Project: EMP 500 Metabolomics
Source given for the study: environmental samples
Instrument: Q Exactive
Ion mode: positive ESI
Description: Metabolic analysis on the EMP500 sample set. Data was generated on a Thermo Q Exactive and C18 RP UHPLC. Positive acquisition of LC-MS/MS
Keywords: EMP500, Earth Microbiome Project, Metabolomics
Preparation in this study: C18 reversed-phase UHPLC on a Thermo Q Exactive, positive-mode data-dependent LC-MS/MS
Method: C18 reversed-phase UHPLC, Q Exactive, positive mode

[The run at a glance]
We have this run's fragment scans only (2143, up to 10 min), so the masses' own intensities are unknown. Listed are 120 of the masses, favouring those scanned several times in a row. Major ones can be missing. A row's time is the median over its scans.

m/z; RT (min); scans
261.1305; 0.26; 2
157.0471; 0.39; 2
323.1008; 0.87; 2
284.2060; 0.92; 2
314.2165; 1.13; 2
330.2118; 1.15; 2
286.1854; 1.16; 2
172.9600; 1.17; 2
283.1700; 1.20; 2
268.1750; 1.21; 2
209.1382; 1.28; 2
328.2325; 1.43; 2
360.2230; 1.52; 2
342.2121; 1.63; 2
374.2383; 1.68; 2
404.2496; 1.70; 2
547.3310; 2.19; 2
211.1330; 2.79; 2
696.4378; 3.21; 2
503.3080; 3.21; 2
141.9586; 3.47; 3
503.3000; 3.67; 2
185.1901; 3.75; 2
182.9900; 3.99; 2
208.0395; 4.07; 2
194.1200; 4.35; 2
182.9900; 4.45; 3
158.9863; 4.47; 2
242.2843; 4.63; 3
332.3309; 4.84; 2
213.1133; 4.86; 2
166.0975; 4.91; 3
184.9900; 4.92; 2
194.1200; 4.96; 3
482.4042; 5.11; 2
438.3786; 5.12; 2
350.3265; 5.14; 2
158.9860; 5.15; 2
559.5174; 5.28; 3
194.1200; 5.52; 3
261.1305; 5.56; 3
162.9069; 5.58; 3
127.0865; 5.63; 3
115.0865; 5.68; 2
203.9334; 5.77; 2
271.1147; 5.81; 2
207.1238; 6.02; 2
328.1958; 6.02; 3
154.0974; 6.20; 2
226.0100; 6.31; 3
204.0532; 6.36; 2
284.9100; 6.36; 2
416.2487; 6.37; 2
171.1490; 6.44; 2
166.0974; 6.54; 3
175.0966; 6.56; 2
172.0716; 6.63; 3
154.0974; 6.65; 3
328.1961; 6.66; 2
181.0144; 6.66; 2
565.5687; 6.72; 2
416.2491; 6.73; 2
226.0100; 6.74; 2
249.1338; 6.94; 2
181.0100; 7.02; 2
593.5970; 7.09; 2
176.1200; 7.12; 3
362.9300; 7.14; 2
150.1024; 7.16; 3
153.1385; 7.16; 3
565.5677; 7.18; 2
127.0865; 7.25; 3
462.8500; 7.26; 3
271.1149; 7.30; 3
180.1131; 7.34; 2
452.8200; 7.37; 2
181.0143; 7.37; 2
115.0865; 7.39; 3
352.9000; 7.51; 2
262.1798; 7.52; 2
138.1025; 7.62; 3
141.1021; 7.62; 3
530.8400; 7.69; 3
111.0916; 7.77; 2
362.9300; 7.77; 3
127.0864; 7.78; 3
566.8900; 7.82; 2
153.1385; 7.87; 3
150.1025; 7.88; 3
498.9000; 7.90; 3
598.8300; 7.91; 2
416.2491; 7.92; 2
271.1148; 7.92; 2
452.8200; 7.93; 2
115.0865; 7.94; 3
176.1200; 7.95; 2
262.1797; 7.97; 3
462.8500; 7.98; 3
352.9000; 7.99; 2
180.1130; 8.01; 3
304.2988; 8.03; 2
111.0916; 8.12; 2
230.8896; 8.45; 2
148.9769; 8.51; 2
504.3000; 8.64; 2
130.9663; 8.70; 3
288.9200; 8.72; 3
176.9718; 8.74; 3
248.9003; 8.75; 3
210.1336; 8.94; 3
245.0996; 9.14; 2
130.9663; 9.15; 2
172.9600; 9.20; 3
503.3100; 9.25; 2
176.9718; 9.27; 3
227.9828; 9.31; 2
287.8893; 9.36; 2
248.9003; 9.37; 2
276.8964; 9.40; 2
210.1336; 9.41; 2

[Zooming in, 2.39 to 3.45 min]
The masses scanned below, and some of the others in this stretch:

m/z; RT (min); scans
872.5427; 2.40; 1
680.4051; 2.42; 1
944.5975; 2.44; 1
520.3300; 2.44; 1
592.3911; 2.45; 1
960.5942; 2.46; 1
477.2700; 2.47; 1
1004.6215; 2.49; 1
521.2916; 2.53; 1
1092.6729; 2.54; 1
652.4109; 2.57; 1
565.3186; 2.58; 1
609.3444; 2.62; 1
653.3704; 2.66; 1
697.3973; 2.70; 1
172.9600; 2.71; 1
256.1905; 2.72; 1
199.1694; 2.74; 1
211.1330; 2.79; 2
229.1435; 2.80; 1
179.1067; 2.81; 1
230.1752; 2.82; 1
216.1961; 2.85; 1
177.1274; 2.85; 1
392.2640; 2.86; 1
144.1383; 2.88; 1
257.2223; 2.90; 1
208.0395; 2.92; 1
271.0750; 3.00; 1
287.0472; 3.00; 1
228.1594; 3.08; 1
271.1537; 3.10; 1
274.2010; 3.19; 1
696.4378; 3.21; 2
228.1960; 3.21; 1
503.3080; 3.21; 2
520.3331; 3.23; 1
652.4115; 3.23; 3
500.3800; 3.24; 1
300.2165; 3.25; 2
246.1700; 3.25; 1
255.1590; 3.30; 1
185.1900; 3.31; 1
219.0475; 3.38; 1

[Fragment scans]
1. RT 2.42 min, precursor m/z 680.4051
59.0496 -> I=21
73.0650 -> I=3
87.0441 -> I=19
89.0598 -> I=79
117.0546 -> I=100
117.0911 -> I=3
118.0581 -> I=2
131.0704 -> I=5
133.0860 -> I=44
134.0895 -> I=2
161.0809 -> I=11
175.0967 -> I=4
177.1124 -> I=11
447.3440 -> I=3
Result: Tentatively COC(=O)COCCOCCOCCOCCOCCOCCOCCOCCOCCOCCOCCOCCOCCO (C29H58O16, [M+NH4]+).
Chance of each structure for C29H58O16 [M+NH4]+: COC(=O)COCCOCCOCCOCCOCCOCCOCCOCCOCCOCCOCCOCCOCCO: 0.68; O=C(O)CCOCCOCCOCCOCCOCCOCCOCCOCCOCCOCCOCCOCCOCCO: 0.03; other: 0.29
Annotated peaks: 177.1124: C8H17O4+; 161.0809: C7H13O4+; 131.0704: C6H11O3+; 117.0546: C5H9O3+; 89.0598: C4H9O2+; 87.0441: C4H7O2+; 59.0496: C3H7O+

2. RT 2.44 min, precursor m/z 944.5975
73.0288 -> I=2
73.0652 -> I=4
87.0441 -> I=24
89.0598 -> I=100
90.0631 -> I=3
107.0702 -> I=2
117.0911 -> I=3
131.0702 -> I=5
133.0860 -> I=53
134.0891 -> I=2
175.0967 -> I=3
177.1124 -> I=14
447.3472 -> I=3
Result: Tentative composition C42H90NO21+.
Annotated peaks: 177.1124: C8H17O4+; 131.0702: C6H11O3+; 89.0598: C4H9O2+; 87.0441: C4H7O2+

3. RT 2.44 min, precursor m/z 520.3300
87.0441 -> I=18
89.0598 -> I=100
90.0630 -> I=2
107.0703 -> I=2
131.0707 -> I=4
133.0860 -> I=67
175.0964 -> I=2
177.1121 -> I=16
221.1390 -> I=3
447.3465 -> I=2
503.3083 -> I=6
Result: C22H46O12, seen as [M+NH4]+. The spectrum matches undecaethylene glycol, OCCOCCOCCOCCOCCOCCOCCOCCOCCOCCOCCO (MSI level 2).
Annotated peaks: 503.3083: C22H47O12+ (NH3 lost); 221.1390: C10H21O5+ from *CCOCCOCCOCCOCCO; 177.1121: C8H17O4+ from *CCOCCOCCOCCO; 175.0964: C8H15O4+; 131.0707: C6H11O3+; 89.0598: C4H9O2+ from *CCOCCO; 87.0441: C4H7O2+

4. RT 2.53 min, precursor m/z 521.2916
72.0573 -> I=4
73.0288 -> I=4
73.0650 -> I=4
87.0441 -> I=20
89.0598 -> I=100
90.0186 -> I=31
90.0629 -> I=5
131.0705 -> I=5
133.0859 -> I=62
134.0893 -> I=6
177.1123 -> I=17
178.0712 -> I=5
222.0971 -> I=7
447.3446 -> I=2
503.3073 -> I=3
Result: Small ions: 89.0598 C4H9O2+, 87.0441 C4H7O2+. Commonly read as 89.0598 (polyethylene glycol unit), though other structures fit. Formula candidates: C20H45N2O13+, score 0.08.

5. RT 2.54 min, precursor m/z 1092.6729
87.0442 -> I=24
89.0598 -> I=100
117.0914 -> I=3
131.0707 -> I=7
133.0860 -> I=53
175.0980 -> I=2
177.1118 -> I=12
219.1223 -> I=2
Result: [M+NH4]+ of C48H98O25, probably OCCOCCOCCOCCOCCOCCOCCOCCOCCOCCOCCOCCOCCOCCOCCOCCOCCOCCOCCOCCOCCOCCOCCOCCO.
Chance of each structure for C48H98O25 [M+NH4]+: OCCOCCOCCOCCOCCOCCOCCOCCOCCOCCOCCOCCOCCOCCOCCOCCOCCOCCOCCOCCOCCOCCOCCOCCO: 0.71; other: 0.29
Annotated peaks: 177.1118: C8H17O4+ from *CCOCCOCCOCCO; 131.0707: C6H11O3+; 89.0598: C4H9O2+ from *CCOCCO; 87.0442: C4H7O2+

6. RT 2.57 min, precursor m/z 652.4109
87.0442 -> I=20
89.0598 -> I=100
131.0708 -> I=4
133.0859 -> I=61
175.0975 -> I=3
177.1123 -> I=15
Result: C28H58O15, [M+NH4]+: HO-PEG14-OH or an isomer (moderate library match). OCCOCCOCCOCCOCCOCCOCCOCCOCCOCCOCCOCCOCCOCCO.
Annotated peaks: 177.1123: C8H17O4+; 131.0708: C6H11O3+; 89.0598: C4H9O2+; 87.0442: C4H7O2+

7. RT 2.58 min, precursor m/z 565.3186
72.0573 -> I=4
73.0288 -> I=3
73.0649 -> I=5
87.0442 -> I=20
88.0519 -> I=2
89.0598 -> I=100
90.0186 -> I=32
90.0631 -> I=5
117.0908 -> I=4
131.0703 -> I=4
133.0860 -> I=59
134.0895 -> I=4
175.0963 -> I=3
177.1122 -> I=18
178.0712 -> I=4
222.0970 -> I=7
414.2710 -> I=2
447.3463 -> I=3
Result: Small ions: 89.0598 C4H9O2+, 87.0442 C4H7O2+. Commonly read as 89.0598 (polyethylene glycol unit), though other structures fit.

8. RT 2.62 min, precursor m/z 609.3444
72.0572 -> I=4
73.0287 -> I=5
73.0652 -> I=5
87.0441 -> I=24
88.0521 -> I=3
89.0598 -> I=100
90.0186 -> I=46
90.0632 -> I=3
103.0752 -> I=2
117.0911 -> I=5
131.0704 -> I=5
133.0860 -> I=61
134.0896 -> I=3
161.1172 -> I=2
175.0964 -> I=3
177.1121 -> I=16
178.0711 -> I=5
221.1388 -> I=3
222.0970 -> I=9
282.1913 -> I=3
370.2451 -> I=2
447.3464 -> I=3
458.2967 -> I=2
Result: C40H46N2NaO2+; most likely C20H23NO as [2M+Na]+. No structure assigned. Another ion of the same compound would help confirm this.
Annotated peaks: 117.0911: C6H13O2+; 87.0441: C4H7O2+; 73.0652: C4H9O+; 73.0287: C3H5O2+

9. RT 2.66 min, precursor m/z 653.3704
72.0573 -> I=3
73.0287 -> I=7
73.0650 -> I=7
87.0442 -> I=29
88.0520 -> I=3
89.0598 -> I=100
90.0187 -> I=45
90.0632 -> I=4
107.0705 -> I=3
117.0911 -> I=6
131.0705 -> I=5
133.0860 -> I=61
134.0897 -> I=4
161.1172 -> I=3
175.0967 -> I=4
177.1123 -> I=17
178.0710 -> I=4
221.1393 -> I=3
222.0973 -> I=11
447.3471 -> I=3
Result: Small ions: 131.0705 C6H11O3+, 117.0911 C6H13O2+, 89.0598 C4H9O2+, 87.0442 C4H7O2+, 73.0650 C4H9O+, 73.0287 C3H5O2+. Commonly read as 89.0598 (polyethylene glycol unit), though other structures fit.

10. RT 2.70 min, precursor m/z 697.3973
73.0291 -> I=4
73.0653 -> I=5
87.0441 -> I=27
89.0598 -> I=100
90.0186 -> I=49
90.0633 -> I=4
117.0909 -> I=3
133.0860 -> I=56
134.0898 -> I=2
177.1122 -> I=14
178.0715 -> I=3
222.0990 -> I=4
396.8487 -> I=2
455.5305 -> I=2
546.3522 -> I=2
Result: Small ions: 89.0598 C4H9O2+, 87.0441 C4H7O2+. Commonly read as 89.0598 (polyethylene glycol unit), though other structures fit.

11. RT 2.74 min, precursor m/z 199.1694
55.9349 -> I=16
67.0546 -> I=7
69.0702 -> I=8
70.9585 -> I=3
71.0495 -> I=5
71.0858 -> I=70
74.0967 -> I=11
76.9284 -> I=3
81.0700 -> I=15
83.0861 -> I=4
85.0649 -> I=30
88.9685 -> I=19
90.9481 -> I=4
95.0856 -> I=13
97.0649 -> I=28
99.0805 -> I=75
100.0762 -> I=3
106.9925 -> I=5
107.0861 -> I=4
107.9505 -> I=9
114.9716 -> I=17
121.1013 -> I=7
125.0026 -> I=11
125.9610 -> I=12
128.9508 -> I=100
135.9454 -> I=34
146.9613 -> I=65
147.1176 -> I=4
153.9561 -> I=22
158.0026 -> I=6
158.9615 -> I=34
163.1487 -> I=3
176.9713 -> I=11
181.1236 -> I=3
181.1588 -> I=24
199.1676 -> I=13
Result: Composition C12H23O2+; not identified further. Much of the strong signal is not assigned to this ion.

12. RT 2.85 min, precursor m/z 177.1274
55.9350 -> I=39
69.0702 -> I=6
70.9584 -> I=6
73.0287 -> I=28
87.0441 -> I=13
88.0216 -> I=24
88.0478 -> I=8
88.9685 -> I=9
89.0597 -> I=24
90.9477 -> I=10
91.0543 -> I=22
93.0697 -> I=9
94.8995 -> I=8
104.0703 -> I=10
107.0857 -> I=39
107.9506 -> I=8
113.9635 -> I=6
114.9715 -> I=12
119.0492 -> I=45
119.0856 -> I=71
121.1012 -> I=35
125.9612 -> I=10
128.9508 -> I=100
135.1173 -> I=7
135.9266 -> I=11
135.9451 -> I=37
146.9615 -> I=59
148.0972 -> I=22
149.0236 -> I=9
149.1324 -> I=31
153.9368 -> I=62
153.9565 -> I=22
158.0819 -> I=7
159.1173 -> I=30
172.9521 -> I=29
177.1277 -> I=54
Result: Tentative composition C12H17O+. Much of the strong signal is not assigned to this ion.

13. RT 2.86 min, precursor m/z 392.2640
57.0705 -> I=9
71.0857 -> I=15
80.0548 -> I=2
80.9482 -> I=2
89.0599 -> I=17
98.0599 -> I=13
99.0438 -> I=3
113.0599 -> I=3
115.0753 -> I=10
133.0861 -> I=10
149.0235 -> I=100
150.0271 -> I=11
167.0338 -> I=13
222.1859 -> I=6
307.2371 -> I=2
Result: Tentative composition C19H38NO7+. Another ion of the same compound would help confirm this.
Annotated peaks: 167.0338: C8H7O4+; 149.0235: C8H5O3+; 115.0753: C6H11O2+; 98.0599: C5H8NO+; 89.0599: C4H9O2+; 71.0857: C5H11+; 57.0705: C4H9+

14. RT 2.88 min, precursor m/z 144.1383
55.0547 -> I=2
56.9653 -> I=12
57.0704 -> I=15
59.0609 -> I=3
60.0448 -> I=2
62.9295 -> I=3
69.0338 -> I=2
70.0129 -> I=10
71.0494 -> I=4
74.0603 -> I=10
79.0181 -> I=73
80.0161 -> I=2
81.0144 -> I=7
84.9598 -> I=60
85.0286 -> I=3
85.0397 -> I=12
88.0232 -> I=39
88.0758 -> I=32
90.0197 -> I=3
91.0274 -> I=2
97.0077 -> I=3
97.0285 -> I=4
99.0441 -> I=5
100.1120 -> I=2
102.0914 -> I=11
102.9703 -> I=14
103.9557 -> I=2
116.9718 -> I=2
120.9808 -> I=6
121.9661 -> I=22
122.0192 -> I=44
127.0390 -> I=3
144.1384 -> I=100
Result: C8H18NO+; most likely C8H17NO as [M+H]+. No structure assigned.

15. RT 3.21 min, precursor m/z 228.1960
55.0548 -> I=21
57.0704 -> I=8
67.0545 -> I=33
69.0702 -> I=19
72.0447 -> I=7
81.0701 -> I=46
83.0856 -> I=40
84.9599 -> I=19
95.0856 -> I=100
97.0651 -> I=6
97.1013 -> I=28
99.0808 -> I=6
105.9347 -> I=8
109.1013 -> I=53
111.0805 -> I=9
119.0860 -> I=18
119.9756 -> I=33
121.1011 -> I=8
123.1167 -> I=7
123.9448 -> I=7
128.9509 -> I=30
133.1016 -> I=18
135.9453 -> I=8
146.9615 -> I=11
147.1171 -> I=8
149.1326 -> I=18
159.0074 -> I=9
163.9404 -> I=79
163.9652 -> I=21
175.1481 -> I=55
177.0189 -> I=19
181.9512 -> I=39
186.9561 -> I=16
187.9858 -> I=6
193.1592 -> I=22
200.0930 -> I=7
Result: Composition C13H26NO2+; not identified further.
Annotated peaks: 193.1592: C13H21O+ (H2O + NH3 lost); 175.1481: C13H19+ (2 H2O + NH3 lost); 149.1326: C11H17+; 147.1171: C11H15+; 123.1167: C9H15+; 121.1011: C9H13+; 119.0860: C9H11+; 111.0805: C7H11O+; 109.1013: C8H13+; 99.0808: C6H11O+; 97.1013: C7H13+; 97.0651: C6H9O+; 95.0856: C7H11+; 83.0856: C6H11+; 81.0701: C6H9+; 72.0447: C3H6NO+; 69.0702: C5H9+; 67.0545: C5H7+; 57.0704: C4H9+; 55.0548: C4H7+

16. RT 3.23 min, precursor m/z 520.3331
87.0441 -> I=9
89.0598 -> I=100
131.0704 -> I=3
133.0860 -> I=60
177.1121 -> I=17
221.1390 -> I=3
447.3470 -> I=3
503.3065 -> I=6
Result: Neutral formula C22H46O12 ([M+NH4]+); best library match undecaethylene glycol, SMILES OCCOCCOCCOCCOCCOCCOCCOCCOCCOCCOCCO.
Annotated peaks: 503.3065: C22H47O12+ (NH3 lost); 221.1390: C10H21O5+ from *CCOCCOCCOCCOCCO; 177.1121: C8H17O4+ from *CCOCCOCCOCCO; 131.0704: C6H11O3+; 89.0598: C4H9O2+ from *CCOCCO; 87.0441: C4H7O2+

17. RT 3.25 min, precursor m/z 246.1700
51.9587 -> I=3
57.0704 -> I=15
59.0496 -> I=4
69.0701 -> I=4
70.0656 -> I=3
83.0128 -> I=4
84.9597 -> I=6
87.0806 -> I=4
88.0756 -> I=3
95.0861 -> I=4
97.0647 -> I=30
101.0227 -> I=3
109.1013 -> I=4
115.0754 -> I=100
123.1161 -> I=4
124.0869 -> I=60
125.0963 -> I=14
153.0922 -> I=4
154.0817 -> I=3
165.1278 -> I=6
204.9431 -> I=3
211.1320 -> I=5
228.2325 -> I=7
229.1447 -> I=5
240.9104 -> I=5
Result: Composition C12H24NO4+; not identified further.
Annotated peaks: 211.1320: C12H19O3+ (H2O + NH3 lost); 165.1278: C11H17O+; 125.0963: C8H13O+; 115.0754: C6H11O2+; 109.1013: C8H13+; 97.0647: C6H9O+; 87.0806: C5H11O+; 83.0128: C4H3O2+; 59.0496: C3H7O+; 57.0704: C4H9+

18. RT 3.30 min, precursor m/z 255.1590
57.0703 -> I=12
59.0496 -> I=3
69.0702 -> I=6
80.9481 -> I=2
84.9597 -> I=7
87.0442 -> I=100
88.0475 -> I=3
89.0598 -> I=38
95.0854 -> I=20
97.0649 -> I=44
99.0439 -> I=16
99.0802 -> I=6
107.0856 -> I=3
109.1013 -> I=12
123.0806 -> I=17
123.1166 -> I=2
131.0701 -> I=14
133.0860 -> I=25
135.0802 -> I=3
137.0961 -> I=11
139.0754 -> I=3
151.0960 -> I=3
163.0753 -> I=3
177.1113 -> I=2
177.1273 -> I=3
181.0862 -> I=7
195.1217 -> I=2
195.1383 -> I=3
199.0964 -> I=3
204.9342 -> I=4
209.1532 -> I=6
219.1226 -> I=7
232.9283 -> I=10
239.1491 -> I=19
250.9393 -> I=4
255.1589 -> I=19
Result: C14H23O4+; most likely C14H22O4 as [M+H]+. No structure assigned.
Annotated peaks: 255.1589: C14H23O4+ precursor; 209.1532: C13H21O2+ (CH2O2 lost); 181.0862: C10H13O3+ (C4H10O lost); 137.0961: C9H13O+; 131.0701: C6H11O3+; 123.0806: C8H11O+; 109.1013: C8H13+; 99.0802: C6H11O+; 99.0439: C5H7O2+; 97.0649: C6H9O+; 95.0854: C7H11+; 87.0442: C4H7O2+; 69.0702: C5H9+; 57.0703: C4H9+

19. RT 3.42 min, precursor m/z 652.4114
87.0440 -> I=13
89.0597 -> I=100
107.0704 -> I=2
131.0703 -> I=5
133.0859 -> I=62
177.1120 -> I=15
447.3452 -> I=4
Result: Tentative: HO-PEG14-OH (C28H58O15, [M+NH4]+), OCCOCCOCCOCCOCCOCCOCCOCCOCCOCCOCCOCCOCCOCCO, or a close isomer.
Annotated peaks: 177.1120: C8H17O4+; 131.0703: C6H11O3+; 89.0597: C4H9O2+; 87.0440: C4H7O2+

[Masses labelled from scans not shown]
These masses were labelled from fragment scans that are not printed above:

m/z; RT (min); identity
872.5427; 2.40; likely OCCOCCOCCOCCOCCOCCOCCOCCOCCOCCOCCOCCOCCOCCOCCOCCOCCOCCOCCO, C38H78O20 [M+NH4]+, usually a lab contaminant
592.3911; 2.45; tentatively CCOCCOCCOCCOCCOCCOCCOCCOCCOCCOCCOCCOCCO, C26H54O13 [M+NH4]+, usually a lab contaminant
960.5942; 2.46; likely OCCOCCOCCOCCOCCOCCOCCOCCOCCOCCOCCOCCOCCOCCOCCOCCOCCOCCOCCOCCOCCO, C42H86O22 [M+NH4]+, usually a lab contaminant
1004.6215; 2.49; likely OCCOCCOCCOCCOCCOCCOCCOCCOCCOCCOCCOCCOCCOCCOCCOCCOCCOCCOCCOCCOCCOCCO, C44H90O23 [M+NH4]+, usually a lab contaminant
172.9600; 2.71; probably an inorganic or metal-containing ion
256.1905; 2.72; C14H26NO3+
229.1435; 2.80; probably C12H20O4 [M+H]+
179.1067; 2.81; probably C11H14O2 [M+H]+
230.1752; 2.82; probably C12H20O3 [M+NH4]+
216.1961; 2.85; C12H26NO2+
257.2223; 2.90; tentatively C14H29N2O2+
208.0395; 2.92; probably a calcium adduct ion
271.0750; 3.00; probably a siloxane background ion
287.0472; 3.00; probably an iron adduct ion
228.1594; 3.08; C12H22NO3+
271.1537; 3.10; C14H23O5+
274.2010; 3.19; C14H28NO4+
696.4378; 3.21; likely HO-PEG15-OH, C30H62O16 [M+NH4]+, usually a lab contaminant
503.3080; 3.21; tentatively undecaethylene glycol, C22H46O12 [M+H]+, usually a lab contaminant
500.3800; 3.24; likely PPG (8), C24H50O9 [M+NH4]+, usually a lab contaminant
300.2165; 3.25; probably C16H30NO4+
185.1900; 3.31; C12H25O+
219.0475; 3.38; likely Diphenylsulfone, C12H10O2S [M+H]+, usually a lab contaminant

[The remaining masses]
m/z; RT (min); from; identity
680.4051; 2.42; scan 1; tentatively COC(=O)COCCOCCOCCOCCOCCOCCOCCOCCOCCOCCOCCOCCOCCO, C29H58O16 [M+NH4]+, usually a lab contaminant
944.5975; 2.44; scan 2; tentatively C42H90NO21+
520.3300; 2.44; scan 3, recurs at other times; putatively undecaethylene glycol, C22H46O12 [M+NH4]+, usually a lab contaminant (perhaps background, or a peak's tail)
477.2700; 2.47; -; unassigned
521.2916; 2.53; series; probably a PEG-type polymer or detergent, one of a series with steps of C2H4O
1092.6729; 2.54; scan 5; likely OCCOCCOCCOCCOCCOCCOCCOCCOCCOCCOCCOCCOCCOCCOCCOCCOCCOCCOCCOCCOCCOCCOCCOCCO, C48H98O25 [M+NH4]+, usually a lab contaminant
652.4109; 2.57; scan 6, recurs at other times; tentatively HO-PEG14-OH or an isomer, C28H58O15 [M+NH4]+, usually a lab contaminant (perhaps background, or a peak's tail)
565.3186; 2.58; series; probably a PEG-type polymer or detergent, one of a series with steps of C2H4O
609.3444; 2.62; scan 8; probably C20H23NO [2M+Na]+
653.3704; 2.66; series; probably a PEG-type polymer or detergent, one of a series with steps of C2H4O
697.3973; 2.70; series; probably a PEG-type polymer or detergent, one of a series with steps of C2H4O
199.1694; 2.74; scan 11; probably C12H23O2+ (the spectrum may be mixed)
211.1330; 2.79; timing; probably [M+H-H2O]+ of the molecule that gives 229.1435 (C12H20O4)
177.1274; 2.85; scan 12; tentatively C12H17O+ (the spectrum may be mixed)
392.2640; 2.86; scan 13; tentatively C19H38NO7+
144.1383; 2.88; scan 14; probably C8H17NO [M+H]+
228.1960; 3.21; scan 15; C13H26NO2+
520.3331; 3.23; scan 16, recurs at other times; putatively undecaethylene glycol, C22H46O12 [M+NH4]+, usually a lab contaminant (perhaps background, or a peak's tail)
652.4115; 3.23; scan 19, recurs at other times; tentatively HO-PEG14-OH or an isomer, C28H58O15 [M+NH4]+, usually a lab contaminant (perhaps background, or a peak's tail)
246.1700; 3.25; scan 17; C12H24NO4+
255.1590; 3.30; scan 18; probably C14H22O4 [M+H]+

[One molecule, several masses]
- At 2.80 min, 2 masses probably come from one molecule, C12H20O4: 229.1435 [M+H]+ and 211.1330 [M+H-H2O]+.